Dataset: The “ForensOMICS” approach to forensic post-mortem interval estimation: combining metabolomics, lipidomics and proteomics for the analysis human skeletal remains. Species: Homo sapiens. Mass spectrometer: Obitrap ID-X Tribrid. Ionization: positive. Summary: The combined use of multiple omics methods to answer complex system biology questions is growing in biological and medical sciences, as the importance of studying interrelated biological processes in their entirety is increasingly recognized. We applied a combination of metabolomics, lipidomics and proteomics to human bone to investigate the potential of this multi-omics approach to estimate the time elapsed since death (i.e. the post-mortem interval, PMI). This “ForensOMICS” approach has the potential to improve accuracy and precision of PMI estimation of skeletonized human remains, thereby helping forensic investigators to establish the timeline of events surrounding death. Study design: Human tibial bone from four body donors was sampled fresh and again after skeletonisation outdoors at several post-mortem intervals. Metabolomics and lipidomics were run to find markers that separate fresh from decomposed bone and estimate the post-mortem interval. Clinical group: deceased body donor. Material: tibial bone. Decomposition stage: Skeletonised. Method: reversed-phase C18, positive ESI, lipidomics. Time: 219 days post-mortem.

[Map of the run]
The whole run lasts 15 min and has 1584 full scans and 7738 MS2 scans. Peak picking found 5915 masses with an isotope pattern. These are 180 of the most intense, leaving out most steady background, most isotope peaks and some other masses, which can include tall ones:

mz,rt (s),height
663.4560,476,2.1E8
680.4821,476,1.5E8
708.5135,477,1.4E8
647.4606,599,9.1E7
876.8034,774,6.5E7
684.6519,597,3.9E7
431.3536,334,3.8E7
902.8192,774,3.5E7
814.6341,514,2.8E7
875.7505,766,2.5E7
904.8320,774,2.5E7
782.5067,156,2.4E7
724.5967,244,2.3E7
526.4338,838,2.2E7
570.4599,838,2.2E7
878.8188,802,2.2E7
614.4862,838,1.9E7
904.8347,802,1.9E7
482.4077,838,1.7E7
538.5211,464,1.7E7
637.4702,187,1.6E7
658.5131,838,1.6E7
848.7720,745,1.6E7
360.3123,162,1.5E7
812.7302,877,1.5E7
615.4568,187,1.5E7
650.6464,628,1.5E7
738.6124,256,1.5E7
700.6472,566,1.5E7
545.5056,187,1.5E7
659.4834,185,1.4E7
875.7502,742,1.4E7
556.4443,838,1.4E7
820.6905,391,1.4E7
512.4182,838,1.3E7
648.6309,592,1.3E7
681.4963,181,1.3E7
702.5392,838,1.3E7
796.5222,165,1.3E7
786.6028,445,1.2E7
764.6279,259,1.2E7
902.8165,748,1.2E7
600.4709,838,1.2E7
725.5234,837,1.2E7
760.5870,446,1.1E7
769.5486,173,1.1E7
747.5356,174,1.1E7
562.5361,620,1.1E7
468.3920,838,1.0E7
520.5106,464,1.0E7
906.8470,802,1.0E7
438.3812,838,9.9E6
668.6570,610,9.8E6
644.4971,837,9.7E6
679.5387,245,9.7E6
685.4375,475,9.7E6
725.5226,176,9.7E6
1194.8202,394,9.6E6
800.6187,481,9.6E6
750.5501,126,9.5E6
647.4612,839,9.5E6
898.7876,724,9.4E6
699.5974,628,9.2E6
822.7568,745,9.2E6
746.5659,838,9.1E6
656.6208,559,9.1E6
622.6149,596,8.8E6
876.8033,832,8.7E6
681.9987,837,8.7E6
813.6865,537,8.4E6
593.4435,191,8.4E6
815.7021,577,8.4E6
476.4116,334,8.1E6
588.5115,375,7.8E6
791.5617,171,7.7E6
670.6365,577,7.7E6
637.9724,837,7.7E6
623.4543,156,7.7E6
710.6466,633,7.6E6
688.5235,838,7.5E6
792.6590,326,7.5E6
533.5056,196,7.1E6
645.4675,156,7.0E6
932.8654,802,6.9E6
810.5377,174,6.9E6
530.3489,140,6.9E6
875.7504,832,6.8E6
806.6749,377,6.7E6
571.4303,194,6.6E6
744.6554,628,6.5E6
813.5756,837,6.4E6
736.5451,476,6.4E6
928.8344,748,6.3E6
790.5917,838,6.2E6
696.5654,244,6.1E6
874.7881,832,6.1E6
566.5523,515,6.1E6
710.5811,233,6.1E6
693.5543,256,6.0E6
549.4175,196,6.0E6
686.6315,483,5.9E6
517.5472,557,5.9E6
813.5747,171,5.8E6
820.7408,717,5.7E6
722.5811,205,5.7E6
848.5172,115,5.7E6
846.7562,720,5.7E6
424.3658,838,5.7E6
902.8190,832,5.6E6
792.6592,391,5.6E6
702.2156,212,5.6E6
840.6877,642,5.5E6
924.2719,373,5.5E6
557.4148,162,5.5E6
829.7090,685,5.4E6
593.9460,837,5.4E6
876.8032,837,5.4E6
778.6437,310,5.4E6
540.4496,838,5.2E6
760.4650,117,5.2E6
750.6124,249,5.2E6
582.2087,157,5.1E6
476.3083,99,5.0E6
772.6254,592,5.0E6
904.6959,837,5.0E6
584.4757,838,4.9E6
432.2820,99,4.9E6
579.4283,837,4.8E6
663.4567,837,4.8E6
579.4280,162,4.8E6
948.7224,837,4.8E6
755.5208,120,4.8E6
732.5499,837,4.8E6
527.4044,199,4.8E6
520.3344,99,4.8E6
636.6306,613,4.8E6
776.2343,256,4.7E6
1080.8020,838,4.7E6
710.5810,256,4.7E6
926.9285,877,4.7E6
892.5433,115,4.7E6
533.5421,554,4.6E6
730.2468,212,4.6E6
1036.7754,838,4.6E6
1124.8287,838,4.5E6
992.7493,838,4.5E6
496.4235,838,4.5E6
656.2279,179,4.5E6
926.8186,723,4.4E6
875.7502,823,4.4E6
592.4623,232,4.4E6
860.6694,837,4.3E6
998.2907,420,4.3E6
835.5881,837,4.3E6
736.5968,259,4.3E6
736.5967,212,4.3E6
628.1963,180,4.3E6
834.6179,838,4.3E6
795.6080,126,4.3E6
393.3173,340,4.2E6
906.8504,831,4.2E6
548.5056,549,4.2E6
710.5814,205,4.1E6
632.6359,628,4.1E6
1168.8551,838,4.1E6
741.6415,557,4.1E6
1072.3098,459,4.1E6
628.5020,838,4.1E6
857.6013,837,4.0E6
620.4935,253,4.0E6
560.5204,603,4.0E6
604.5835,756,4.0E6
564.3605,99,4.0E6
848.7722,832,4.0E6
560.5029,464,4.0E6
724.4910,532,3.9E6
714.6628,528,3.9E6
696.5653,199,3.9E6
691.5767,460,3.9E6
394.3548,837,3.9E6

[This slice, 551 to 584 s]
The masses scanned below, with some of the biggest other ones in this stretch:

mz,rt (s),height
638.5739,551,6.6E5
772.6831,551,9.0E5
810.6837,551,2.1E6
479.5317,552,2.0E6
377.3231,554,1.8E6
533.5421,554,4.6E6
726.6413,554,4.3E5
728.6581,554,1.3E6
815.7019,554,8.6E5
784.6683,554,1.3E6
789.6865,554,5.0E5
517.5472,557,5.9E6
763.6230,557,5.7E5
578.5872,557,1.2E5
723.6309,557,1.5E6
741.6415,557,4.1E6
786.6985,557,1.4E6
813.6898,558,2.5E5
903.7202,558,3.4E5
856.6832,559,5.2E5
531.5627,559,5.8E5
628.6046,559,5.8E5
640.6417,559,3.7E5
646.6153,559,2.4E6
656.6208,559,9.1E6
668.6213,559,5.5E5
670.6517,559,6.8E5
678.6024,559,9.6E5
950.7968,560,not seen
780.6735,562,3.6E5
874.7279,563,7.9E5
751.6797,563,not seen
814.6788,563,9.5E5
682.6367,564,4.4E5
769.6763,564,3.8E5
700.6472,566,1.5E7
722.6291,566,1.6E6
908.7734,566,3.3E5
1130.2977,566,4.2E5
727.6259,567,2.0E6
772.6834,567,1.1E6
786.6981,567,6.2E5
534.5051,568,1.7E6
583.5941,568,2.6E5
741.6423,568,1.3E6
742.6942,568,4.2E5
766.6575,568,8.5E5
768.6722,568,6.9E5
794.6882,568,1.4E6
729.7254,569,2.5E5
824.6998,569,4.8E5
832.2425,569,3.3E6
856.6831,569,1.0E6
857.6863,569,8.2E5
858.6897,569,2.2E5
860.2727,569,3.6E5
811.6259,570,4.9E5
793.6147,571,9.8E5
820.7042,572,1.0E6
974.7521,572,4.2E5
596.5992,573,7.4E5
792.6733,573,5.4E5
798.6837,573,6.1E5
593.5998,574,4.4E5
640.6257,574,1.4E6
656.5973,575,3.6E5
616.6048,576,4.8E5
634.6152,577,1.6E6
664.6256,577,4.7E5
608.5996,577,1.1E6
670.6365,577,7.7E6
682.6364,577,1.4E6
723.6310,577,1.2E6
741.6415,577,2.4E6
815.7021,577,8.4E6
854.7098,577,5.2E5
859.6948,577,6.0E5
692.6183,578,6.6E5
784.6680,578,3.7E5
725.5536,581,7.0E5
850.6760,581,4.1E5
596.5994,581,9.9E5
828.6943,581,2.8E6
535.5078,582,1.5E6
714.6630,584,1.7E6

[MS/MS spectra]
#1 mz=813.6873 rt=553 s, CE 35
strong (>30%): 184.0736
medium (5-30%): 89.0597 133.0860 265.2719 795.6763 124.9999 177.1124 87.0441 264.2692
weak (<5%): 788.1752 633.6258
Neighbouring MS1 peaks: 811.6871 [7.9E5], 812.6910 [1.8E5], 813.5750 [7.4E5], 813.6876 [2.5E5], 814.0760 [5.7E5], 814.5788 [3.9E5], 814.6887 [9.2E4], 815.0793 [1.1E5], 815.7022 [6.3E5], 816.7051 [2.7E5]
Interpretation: Lipid SM 42:2;O2 (C47H93N2O6P, [M+H]+); chains and positions are not fixed.
Assigned peaks:
- 87.0441 C4H7O2+
- 124.9999 C2H6O4P+
- 184.0736 C5H15NO4P+
- 264.2692 C18H34N+
- 795.6763 C47H92N2O5P+ (H2O lost)

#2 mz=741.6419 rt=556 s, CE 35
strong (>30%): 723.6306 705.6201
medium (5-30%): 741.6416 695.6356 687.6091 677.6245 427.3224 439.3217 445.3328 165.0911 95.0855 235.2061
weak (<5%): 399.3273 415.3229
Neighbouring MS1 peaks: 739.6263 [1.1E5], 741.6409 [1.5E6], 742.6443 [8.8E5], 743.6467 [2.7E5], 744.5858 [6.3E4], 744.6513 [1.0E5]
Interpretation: Best ion formula, uncertain: C48H85O5+.
Assigned peaks:
- 95.0855 C7H11+
- 165.0911 C10H13O2+
- 235.2061 C16H27O+
- 399.3273 C27H43O2+
- 427.3224 C28H43O3+
- 445.3328 C28H45O4+
- 677.6245 C47H81O2+ (CH2O2 + H2O lost)
- 687.6091 C48H79O2+ (3 H2O lost)
- 695.6356 C47H83O3+ (CH2O2 lost)
- 705.6201 C48H81O3+ (2 H2O lost)
- 723.6306 C48H83O4+ (H2O lost)
- 741.6416 C48H85O5+ (precursor)

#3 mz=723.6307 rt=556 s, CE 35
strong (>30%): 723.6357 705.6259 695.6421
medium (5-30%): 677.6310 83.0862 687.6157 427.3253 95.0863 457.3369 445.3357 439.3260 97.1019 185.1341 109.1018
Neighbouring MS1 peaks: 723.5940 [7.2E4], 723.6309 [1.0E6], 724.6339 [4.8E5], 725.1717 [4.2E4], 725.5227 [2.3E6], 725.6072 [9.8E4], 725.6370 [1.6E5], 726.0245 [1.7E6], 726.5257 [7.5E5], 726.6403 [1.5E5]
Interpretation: Appears at about the same time as scan 2, and the two masses fit one molecule, C48H84O5, as [M+H]+ there and [M+H-H2O]+ here. Going by this scan only: By mass alone: 109.1018 C8H13+.

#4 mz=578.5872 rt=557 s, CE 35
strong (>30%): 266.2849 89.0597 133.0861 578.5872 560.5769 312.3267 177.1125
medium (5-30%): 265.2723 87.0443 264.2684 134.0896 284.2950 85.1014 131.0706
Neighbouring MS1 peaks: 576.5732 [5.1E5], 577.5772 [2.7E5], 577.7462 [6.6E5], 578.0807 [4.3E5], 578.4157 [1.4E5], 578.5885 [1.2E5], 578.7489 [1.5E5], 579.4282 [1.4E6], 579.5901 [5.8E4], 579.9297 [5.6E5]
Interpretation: Ion formula C38H76NO2+; adduct and structure open.
Possible structures for C38H75NO2 [M+H]+ (probability):
- N-[(E,2S,3R)-3-hydroxyoctadec-4-en-2-yl]icosanamide, CCCCCCCCCCCCCC=CC(O)C(C)NC(=O)CCCCCCCCCCCCCCCCCCC (24%)
- something else (76%)
Assigned peaks:
- 85.1014 C6H13+
- 87.0443 C4H7O2+
- 264.2684 C18H34N+
- 266.2849 C18H36N+
- 284.2950 C18H38NO+
- 312.3267 C20H42NO+
- 560.5769 C38H74NO+ (H2O lost)
- 578.5872 C38H76NO2+ (precursor)

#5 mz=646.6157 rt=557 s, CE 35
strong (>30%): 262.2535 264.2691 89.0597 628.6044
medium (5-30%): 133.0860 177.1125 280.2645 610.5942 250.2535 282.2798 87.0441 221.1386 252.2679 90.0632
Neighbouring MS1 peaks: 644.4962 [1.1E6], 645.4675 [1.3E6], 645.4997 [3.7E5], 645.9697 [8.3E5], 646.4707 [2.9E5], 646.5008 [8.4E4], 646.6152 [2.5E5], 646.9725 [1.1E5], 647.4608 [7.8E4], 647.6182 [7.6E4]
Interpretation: Lipid Cer 42:3;O2 (C42H79NO3, [M+H]+); chains and positions are not fixed.
Assigned peaks:
- 87.0441 C4H7O2+
- 250.2535 C17H32N+
- 252.2679 C17H34N+
- 262.2535 C18H32N+
- 264.2691 C18H34N+
- 280.2645 C18H34NO+
- 282.2798 C18H36NO+
- 610.5942 C42H76NO+ (2 H2O lost)
- 628.6044 C42H78NO2+ (H2O lost)

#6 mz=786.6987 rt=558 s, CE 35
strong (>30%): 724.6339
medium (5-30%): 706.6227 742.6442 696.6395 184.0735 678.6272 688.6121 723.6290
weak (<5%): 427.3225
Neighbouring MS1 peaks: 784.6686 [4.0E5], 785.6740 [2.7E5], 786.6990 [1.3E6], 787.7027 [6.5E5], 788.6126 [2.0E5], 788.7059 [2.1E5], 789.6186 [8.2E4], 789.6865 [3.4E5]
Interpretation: Ion formula C50H92NO5+; adduct and structure open. A better scan would help confirm this.

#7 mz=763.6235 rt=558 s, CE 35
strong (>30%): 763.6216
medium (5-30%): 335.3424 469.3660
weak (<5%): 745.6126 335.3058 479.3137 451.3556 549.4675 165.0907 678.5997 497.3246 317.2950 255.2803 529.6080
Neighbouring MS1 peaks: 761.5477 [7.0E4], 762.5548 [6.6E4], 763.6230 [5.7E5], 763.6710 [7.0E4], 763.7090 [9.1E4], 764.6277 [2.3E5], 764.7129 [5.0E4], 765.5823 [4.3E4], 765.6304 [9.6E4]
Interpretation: Appears at about the same time as scan 2, and the two masses fit one molecule, C48H84O5, as [M+H]+ there and [M+Na]+ here. Without that clue: Losses from the precursor: H2O to 745.6126.

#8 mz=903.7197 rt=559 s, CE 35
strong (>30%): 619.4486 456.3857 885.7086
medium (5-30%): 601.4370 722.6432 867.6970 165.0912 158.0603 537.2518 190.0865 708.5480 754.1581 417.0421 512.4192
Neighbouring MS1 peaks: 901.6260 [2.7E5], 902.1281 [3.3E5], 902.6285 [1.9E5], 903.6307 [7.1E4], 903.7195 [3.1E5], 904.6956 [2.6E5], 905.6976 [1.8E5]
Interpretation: Losses from the precursor: H2O to 885.7086, 2 H2O to 867.6970.

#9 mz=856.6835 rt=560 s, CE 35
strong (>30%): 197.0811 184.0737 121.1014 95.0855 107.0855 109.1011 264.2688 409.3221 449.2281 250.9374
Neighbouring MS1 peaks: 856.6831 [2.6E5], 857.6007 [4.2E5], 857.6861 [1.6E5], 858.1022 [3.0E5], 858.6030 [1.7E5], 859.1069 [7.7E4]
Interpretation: The ion is best explained as C49H95NO8P+.
Assigned peaks:
- 95.0855 C7H11+
- 107.0855 C8H11+
- 109.1011 C8H13+
- 121.1014 C9H13+
- 184.0737 C5H15NO4P+
- 197.0811 C10H13O4+
- 264.2688 C18H34N+

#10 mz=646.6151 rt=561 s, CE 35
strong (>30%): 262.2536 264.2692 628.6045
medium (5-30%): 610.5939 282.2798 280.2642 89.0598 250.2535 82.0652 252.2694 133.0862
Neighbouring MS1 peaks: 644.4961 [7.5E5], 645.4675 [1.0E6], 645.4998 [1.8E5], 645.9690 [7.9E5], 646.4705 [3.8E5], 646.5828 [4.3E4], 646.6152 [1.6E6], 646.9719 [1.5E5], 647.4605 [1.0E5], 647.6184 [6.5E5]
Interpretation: Level 3: Cer 42:3;O2 | C42H79NO3 | [M+H]+.
Assigned peaks:
- 82.0652 C5H8N+
- 250.2535 C17H32N+
- 252.2694 C17H34N+
- 262.2536 C18H32N+
- 264.2692 C18H34N+
- 280.2642 C18H34NO+
- 282.2798 C18H36NO+
- 610.5939 C42H76NO+ (2 H2O lost)
- 628.6045 C42H78NO2+ (H2O lost)

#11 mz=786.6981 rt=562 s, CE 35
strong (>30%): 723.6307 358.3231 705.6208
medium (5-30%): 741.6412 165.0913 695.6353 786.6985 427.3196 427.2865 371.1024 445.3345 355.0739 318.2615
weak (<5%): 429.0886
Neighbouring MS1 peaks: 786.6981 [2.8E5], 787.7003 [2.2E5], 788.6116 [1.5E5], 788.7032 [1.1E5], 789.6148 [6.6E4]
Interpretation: Ion formula C50H92NO5+; adduct and structure open.
Assigned peaks:
- 165.0913 C10H13O2+
- 358.3231 C25H42O+•
- 427.3196 C28H43O3+
- 695.6353 C47H83O3+ (C3H9NO2 lost)
- 705.6208 C48H81O3+
- 723.6307 C48H83O4+
- 741.6412 C48H85O5+ (C2H7N lost)
- 786.6985 C50H92NO5+ (precursor)

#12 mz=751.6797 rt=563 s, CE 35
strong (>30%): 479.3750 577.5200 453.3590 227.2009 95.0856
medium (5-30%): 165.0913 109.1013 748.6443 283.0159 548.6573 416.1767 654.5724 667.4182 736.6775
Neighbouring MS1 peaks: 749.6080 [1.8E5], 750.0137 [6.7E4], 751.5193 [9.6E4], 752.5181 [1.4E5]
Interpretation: By mass alone: 109.1013 C8H13+, 95.0856 C7H11+.

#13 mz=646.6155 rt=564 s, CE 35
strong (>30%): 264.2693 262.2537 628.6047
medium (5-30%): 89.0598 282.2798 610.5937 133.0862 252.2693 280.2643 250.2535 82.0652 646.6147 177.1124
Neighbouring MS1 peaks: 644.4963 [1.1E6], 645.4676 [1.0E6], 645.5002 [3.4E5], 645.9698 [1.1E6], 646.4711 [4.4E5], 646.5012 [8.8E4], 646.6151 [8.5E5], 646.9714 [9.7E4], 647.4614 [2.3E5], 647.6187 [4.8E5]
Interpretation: Lipid Cer 42:3;O2 (C42H79NO3, [M+H]+); chains and positions are not fixed.
Assigned peaks:
- 82.0652 C5H8N+
- 250.2535 C17H32N+
- 252.2693 C17H34N+
- 262.2537 C18H32N+
- 264.2693 C18H34N+
- 280.2643 C18H34NO+
- 282.2798 C18H36NO+
- 610.5937 C42H76NO+ (2 H2O lost)
- 628.6047 C42H78NO2+ (H2O lost)
- 646.6147 C42H80NO3+ (precursor)

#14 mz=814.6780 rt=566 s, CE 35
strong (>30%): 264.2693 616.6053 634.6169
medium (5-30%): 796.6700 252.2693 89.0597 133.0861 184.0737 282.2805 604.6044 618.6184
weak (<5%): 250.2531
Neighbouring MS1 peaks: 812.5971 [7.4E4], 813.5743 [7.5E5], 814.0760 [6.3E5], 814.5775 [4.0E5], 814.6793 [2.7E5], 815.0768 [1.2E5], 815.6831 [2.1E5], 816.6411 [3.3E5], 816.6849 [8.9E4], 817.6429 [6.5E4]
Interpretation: C47H92NO9+; most likely C47H91NO9 as [M+H]+. No structure assigned.
Assigned peaks:
- 250.2531 C17H32N+
- 252.2693 C17H34N+
- 264.2693 C18H34N+
- 604.6044 C40H78NO2+
- 616.6053 C41H78NO2+
- 618.6184 C41H80NO2+

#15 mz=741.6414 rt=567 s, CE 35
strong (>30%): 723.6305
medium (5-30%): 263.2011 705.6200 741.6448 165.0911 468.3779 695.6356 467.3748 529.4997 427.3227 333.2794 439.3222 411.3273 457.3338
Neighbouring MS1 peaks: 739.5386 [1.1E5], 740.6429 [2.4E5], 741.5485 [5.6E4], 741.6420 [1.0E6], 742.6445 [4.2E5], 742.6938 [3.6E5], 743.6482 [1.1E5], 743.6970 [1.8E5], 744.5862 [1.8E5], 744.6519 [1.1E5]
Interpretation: The ion is best explained as C48H85O5+.
Assigned peaks:
- 165.0911 C10H13O2+
- 263.2011 C17H27O2+
- 333.2794 C22H37O2+
- 411.3273 C28H43O2+
- 427.3227 C28H43O3+
- 467.3748 C28H51O5+
- 529.4997 C36H65O2+
- 695.6356 C47H83O3+ (CH2O2 lost)
- 705.6200 C48H81O3+ (2 H2O lost)
- 723.6305 C48H83O4+ (H2O lost)
- 741.6448 C48H85O5+ (precursor)

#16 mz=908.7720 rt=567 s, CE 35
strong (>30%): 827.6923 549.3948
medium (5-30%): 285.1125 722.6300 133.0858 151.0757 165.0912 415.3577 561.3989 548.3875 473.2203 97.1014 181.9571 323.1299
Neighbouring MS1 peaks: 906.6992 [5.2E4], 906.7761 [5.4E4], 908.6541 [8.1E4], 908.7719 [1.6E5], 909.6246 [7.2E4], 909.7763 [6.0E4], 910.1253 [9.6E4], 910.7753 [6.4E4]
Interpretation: Best ion formula, uncertain: C58H102NO6+.
Assigned peaks:
- 97.1014 C7H13+
- 151.0757 C9H11O2+
- 165.0912 C10H13O2+
- 285.1125 C17H17O4+
- 415.3577 C28H47O2+
- 722.6300 C44H84NO6+
- 827.6923 C56H91O4+

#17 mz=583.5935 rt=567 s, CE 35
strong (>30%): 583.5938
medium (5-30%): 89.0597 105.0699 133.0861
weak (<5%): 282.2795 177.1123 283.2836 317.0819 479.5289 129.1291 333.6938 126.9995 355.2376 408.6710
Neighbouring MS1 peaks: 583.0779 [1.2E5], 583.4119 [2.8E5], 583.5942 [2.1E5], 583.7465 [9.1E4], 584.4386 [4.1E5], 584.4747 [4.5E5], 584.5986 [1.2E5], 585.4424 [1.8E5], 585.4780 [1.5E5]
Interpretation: By mass alone: 105.0699 C8H9+, 89.0597 C4H9O2+. The spectrum may be mixed.

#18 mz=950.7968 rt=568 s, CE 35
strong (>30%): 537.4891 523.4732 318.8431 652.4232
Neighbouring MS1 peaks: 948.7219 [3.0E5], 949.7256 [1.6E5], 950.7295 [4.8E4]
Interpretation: Tentatively the lipid PA O-54:5 (C57H105O7P, [M+NH4]+).
Assigned peaks:
- 523.4732 C33H63O4+
- 537.4891 C34H65O4+

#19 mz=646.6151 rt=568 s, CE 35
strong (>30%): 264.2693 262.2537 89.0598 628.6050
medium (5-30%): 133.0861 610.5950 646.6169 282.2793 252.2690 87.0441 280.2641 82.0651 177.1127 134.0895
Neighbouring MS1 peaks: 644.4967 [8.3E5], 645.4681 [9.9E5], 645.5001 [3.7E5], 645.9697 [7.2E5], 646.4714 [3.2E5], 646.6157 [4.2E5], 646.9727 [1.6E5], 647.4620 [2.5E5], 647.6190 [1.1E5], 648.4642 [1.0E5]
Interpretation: Lipid Cer 42:3;O2 (C42H79NO3, [M+H]+); chains and positions are not fixed.
Assigned peaks:
- 82.0651 C5H8N+
- 87.0441 C4H7O2+
- 252.2690 C17H34N+
- 262.2537 C18H32N+
- 264.2693 C18H34N+
- 280.2641 C18H34NO+
- 282.2793 C18H36NO+
- 610.5950 C42H76NO+ (2 H2O lost)
- 628.6050 C42H78NO2+ (H2O lost)
- 646.6169 C42H80NO3+ (precursor)

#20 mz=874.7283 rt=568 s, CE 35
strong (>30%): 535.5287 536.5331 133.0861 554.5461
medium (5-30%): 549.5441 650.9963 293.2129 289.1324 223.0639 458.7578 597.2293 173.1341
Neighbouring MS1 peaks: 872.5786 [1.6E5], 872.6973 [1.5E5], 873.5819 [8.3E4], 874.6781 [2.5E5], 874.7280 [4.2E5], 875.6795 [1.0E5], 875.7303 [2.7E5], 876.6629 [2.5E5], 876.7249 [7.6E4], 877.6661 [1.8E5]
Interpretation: Best ion formula, uncertain: C50H101NO8P+. A better scan would help confirm this.

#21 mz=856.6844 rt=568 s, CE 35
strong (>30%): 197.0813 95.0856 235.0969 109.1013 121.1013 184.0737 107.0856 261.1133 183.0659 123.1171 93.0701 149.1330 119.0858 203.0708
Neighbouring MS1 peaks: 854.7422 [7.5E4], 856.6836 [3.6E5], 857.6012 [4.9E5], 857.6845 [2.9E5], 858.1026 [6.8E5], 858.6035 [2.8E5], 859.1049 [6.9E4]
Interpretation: By mass alone: 149.1330 C11H17+, 123.1171 C9H15+, 121.1013 C9H13+, 119.0858 C9H11+, 109.1013 C8H13+, 107.0856 C8H11+, 95.0856 C7H11+, 93.0701 C7H9+.

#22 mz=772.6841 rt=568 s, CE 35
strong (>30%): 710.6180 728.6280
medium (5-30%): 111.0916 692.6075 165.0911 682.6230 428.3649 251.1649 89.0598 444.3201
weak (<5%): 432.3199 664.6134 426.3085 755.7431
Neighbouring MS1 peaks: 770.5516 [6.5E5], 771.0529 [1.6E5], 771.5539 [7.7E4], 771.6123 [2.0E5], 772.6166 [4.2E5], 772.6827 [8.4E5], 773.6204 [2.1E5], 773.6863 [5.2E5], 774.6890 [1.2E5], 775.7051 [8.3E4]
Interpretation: Ion formula C49H90NO5+; adduct and structure open. A better scan would help confirm this.

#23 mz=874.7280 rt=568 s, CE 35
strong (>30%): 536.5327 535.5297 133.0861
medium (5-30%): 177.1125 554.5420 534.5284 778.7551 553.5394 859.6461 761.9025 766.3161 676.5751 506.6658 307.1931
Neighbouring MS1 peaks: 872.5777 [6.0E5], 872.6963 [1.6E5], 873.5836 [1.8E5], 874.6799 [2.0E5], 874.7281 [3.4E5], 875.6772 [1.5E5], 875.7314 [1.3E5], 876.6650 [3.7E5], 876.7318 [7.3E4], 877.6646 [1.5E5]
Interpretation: Best ion formula, uncertain: C50H101NO8P+.
Assigned peaks:
- 307.1931 C21H25NO+•

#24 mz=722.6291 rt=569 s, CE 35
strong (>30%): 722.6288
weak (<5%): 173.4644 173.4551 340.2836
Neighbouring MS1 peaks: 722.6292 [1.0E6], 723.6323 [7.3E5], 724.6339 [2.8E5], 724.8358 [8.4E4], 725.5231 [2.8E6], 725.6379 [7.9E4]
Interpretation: Ion formula C42H85NNaO6+; adduct and structure open. This ion alone may not settle the call.

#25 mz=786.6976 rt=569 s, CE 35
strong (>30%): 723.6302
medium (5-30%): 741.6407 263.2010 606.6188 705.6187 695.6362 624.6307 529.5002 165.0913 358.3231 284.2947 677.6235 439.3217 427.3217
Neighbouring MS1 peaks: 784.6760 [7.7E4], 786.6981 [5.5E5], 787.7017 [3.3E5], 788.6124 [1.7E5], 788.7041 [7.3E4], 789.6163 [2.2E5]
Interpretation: Ion formula C50H92NO5+; adduct and structure open. A better scan would help confirm this.
Assigned peaks:
- 165.0913 C10H13O2+
- 263.2010 C17H27O2+
- 284.2947 C18H38NO+
- 427.3217 C28H43O3+
- 529.5002 C36H65O2+
- 606.6188 C40H80NO2+
- 624.6307 C40H82NO3+
- 677.6235 C47H81O2+
- 695.6362 C47H83O3+ (C3H9NO2 lost)
- 705.6187 C48H81O3+
- 723.6302 C48H83O4+
- 741.6407 C48H85O5+ (C2H7N lost)

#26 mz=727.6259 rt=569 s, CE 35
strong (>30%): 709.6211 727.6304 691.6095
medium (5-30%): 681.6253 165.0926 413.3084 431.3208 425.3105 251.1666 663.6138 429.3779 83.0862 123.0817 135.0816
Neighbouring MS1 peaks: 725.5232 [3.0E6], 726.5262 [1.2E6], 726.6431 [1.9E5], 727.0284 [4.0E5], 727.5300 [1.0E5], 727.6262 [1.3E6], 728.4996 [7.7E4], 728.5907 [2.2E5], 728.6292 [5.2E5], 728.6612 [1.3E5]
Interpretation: By mass alone: 83.0862 C6H11+.

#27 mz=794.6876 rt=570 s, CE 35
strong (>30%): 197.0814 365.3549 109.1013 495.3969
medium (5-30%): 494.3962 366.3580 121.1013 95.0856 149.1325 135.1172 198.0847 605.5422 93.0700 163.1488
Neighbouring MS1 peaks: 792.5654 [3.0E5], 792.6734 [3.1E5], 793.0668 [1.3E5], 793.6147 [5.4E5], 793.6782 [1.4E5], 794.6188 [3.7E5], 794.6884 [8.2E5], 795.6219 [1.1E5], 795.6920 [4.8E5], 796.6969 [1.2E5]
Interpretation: Best ion formula, uncertain: C48H92NO7+.
Assigned peaks:
- 93.0700 C7H9+
- 95.0856 C7H11+
- 109.1013 C8H13+
- 121.1013 C9H13+
- 135.1172 C10H15+
- 149.1325 C11H17+
- 163.1488 C12H19+
- 197.0814 C10H13O4+
- 494.3962 C30H54O5+•

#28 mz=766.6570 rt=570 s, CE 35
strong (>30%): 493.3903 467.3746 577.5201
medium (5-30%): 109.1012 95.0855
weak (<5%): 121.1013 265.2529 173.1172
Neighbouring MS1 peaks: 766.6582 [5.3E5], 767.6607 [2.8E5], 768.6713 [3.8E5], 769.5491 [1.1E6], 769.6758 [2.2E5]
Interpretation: Best ion formula, uncertain: C46H88NO7+.
Assigned peaks:
- 95.0855 C7H11+
- 109.1012 C8H13+
- 121.1013 C9H13+
- 173.1172 C9H17O3+
- 265.2529 C18H33O+
- 467.3746 C28H51O5+
- 493.3903 C30H53O5+
- 577.5201 C37H69O4+

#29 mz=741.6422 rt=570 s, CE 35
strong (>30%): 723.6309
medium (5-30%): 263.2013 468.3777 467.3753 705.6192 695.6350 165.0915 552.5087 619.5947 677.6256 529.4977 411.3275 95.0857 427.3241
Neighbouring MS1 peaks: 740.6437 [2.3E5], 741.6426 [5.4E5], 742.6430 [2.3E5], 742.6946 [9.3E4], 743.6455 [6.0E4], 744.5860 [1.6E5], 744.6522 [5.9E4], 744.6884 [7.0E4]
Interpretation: Losses from the precursor: H2O to 723.6309, 2 H2O to 705.6192, CH2O2 to 695.6350. By mass alone: 165.0915 C10H13O2+, 95.0857 C7H11+.

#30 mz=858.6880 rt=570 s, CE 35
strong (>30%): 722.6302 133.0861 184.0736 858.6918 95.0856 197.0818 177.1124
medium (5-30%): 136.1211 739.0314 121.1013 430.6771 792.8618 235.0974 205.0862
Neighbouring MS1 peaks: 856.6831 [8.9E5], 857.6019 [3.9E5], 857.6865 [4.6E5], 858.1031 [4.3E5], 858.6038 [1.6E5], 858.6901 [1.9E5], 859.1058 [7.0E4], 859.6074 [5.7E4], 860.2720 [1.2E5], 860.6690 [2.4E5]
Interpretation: By mass alone: 121.1013 C9H13+, 95.0856 C7H11+. The spectrum may be mixed.

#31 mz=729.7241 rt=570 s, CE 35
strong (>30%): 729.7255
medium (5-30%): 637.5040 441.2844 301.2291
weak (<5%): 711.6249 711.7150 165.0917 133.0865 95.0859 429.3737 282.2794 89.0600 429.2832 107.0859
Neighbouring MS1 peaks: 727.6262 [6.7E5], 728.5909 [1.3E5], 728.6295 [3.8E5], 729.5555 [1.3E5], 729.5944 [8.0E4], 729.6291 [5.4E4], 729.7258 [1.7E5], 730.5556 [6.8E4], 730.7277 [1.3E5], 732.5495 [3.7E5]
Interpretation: By mass alone: 165.0917 C10H13O2+, 107.0859 C8H11+, 95.0859 C7H11+, 89.0600 C4H9O2+. The spectrum may be mixed.

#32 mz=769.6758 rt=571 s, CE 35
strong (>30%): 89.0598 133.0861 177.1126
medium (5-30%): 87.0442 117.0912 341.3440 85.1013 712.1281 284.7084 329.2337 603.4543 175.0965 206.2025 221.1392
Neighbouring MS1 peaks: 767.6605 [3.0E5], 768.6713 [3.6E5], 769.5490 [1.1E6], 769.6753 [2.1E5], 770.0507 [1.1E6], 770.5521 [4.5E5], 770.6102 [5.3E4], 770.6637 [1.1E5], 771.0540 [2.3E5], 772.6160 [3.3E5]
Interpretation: By mass alone: 117.0912 C6H13O2+, 89.0598 C4H9O2+, 87.0442 C4H7O2+, 85.1013 C6H13+. The spectrum may be mixed.

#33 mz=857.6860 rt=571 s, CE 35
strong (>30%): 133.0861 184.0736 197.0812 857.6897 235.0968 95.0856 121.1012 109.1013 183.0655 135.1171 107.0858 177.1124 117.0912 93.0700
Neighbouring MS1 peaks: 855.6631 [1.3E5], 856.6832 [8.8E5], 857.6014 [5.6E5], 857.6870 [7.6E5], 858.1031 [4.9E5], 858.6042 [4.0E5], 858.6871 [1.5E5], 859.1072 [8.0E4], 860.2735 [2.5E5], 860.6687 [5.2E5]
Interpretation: By mass alone: 135.1171 C10H15+, 121.1012 C9H13+, 117.0912 C6H13O2+, 109.1013 C8H13+, 107.0858 C8H11+, 95.0856 C7H11+, 93.0700 C7H9+. The spectrum may be mixed.

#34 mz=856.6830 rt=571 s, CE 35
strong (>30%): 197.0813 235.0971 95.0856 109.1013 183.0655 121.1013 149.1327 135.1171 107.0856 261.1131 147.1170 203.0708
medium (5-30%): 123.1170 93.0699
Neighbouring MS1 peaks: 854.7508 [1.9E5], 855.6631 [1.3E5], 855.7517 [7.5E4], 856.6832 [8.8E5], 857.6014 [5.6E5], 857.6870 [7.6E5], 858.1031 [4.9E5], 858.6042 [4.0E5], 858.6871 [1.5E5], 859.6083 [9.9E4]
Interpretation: By mass alone: 149.1327 C11H17+, 147.1170 C11H15+, 135.1171 C10H15+, 123.1170 C9H15+, 121.1013 C9H13+, 109.1013 C8H13+, 107.0856 C8H11+, 95.0856 C7H11+, 93.0699 C7H9+.

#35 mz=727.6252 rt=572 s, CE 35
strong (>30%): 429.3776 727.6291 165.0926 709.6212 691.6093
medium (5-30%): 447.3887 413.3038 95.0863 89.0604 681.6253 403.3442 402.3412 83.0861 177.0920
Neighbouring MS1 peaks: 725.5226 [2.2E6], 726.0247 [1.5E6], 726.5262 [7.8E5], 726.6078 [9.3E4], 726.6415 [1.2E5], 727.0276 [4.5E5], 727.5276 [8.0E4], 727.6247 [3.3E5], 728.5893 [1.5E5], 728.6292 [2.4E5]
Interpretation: By mass alone: 89.0604 C4H9O2+, 83.0861 C6H11+. The spectrum may be mixed.

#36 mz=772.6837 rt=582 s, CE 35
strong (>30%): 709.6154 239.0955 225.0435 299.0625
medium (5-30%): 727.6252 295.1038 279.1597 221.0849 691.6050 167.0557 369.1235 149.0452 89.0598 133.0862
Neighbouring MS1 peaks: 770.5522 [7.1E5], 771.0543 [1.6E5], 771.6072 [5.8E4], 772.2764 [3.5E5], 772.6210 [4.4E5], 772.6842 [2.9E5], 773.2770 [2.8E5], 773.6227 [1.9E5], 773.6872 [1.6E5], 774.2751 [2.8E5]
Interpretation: By mass alone: 89.0598 C4H9O2+. The spectrum may be mixed.

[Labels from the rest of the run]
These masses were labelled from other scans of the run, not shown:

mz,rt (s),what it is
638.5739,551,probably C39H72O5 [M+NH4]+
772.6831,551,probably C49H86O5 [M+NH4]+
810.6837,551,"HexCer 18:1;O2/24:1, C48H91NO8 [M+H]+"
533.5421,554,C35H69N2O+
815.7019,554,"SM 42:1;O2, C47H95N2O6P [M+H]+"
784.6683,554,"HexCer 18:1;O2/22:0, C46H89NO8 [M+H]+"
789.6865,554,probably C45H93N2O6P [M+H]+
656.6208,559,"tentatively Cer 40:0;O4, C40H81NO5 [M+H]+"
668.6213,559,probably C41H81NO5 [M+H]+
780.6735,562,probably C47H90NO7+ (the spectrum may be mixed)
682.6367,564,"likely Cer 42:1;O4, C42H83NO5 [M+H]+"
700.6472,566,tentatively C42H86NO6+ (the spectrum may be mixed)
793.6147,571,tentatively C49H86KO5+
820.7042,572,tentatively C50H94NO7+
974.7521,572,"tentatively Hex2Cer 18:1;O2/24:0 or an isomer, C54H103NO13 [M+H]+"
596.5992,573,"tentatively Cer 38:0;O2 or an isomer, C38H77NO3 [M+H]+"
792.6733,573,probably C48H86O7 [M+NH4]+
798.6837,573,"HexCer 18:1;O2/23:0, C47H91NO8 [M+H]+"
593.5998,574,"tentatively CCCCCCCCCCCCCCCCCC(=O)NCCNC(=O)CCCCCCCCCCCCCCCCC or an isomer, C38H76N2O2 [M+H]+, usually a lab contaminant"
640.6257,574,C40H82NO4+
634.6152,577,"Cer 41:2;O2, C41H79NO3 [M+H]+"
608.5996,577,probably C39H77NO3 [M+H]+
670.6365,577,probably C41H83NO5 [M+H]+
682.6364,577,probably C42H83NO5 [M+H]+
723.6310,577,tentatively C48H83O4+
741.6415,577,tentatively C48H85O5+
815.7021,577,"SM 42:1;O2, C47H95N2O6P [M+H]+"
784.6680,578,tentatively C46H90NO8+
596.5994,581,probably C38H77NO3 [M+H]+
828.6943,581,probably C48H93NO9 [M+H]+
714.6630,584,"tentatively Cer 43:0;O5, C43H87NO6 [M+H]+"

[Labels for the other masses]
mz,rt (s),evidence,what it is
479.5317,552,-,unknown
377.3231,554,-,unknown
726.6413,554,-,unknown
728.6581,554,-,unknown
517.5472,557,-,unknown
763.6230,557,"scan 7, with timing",probably [M+Na]+ of the molecule that gives 741.6415 (tentatively C48H84O5)
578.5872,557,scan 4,C38H76NO2+
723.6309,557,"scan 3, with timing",probably [M+H-H2O]+ of the molecule that gives 741.6415 (tentatively C48H84O5)
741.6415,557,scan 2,"tentatively C48H85O5+, which with 763.6230 and 723.6309 fits [M+H]+ of C48H84O5"
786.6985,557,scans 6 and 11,probably C50H92NO5+
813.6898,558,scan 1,"SM 42:2;O2, C47H93N2O6P [M+H]+"
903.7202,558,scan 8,unknown
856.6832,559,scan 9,C49H95NO8P+
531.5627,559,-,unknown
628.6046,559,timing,probably [M+H-H2O]+ of the molecule that gives 646.6153 (Cer 42:3;O2)
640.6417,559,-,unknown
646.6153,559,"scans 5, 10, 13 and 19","Cer 42:3;O2, C42H79NO3 [M+H]+"
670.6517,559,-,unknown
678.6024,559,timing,probably [M+Na]+ of the molecule that gives 656.6208 (tentatively Cer 40:0;O4)
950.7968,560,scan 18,"tentatively PA O-54:5, C57H105O7P [M+NH4]+ (not in the survey scan, so doubtful)"
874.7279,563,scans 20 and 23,tentatively C50H101NO8P+
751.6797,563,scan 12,unknown
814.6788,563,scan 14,probably C47H91NO9 [M+H]+
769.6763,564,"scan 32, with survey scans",probably an isotope peak of 768.6722
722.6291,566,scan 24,probably C42H85NNaO6+
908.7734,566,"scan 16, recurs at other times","tentatively C58H102NO6+ (perhaps background, or a peak's tail)"
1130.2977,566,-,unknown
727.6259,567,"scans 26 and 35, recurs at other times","unknown (perhaps background, or a peak's tail)"
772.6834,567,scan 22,probably C49H90NO5+
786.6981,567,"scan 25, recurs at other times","probably C50H92NO5+ (perhaps background, or a peak's tail)"
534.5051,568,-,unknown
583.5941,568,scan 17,unknown
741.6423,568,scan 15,C48H85O5+
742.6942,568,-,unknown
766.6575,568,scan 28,tentatively C46H88NO7+
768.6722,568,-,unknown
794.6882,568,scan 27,tentatively C48H92NO7+
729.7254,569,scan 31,unknown
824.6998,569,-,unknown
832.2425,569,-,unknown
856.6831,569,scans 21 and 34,unknown
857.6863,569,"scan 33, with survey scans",probably an isotope peak of 856.6831
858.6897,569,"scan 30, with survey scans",probably an isotope peak of 856.6831
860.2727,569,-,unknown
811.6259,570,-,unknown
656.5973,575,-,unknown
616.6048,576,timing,probably [M+H-H2O]+ of the molecule that gives 634.6152 (Cer 41:2;O2)
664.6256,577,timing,probably [M+H-H2O]+ of the molecule that gives 682.6364 (C42H83NO5)
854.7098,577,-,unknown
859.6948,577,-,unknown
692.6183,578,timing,probably [M+Na]+ of the molecule that gives 670.6365 (C41H83NO5)
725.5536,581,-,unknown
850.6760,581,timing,probably [M+Na]+ of the molecule that gives 828.6943 (C48H93NO9)
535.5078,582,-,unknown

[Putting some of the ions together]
- At 557 s, 3 masses probably come from one molecule, C48H84O5: 741.6415 [M+H]+, 763.6230 [M+Na]+ and 723.6309 [M+H-H2O]+.
- At 559 s, 2 masses probably come from one molecule, Cer 42:3;O2 (C42H79NO3): 646.6153 [M+H]+ and 628.6046 [M+H-H2O]+.
- At 559 s, 2 masses probably come from one molecule, tentatively Cer 40:0;O4 (C40H81NO5): 656.6208 [M+H]+ and 678.6024 [M+Na]+.
- At 577 s, 2 masses probably come from one molecule, Cer 41:2;O2 (C41H79NO3): 634.6152 [M+H]+ and 616.6048 [M+H-H2O]+.
- At 577 s, 2 masses probably come from one molecule, C41H83NO5: 670.6365 [M+H]+ and 692.6183 [M+Na]+.
- At 577 s, 2 masses probably come from one molecule, C42H83NO5: 682.6364 [M+H]+ and 664.6256 [M+H-H2O]+.
- At 581 s, 2 masses probably come from one molecule, C48H93NO9: 828.6943 [M+H]+ and 850.6760 [M+Na]+.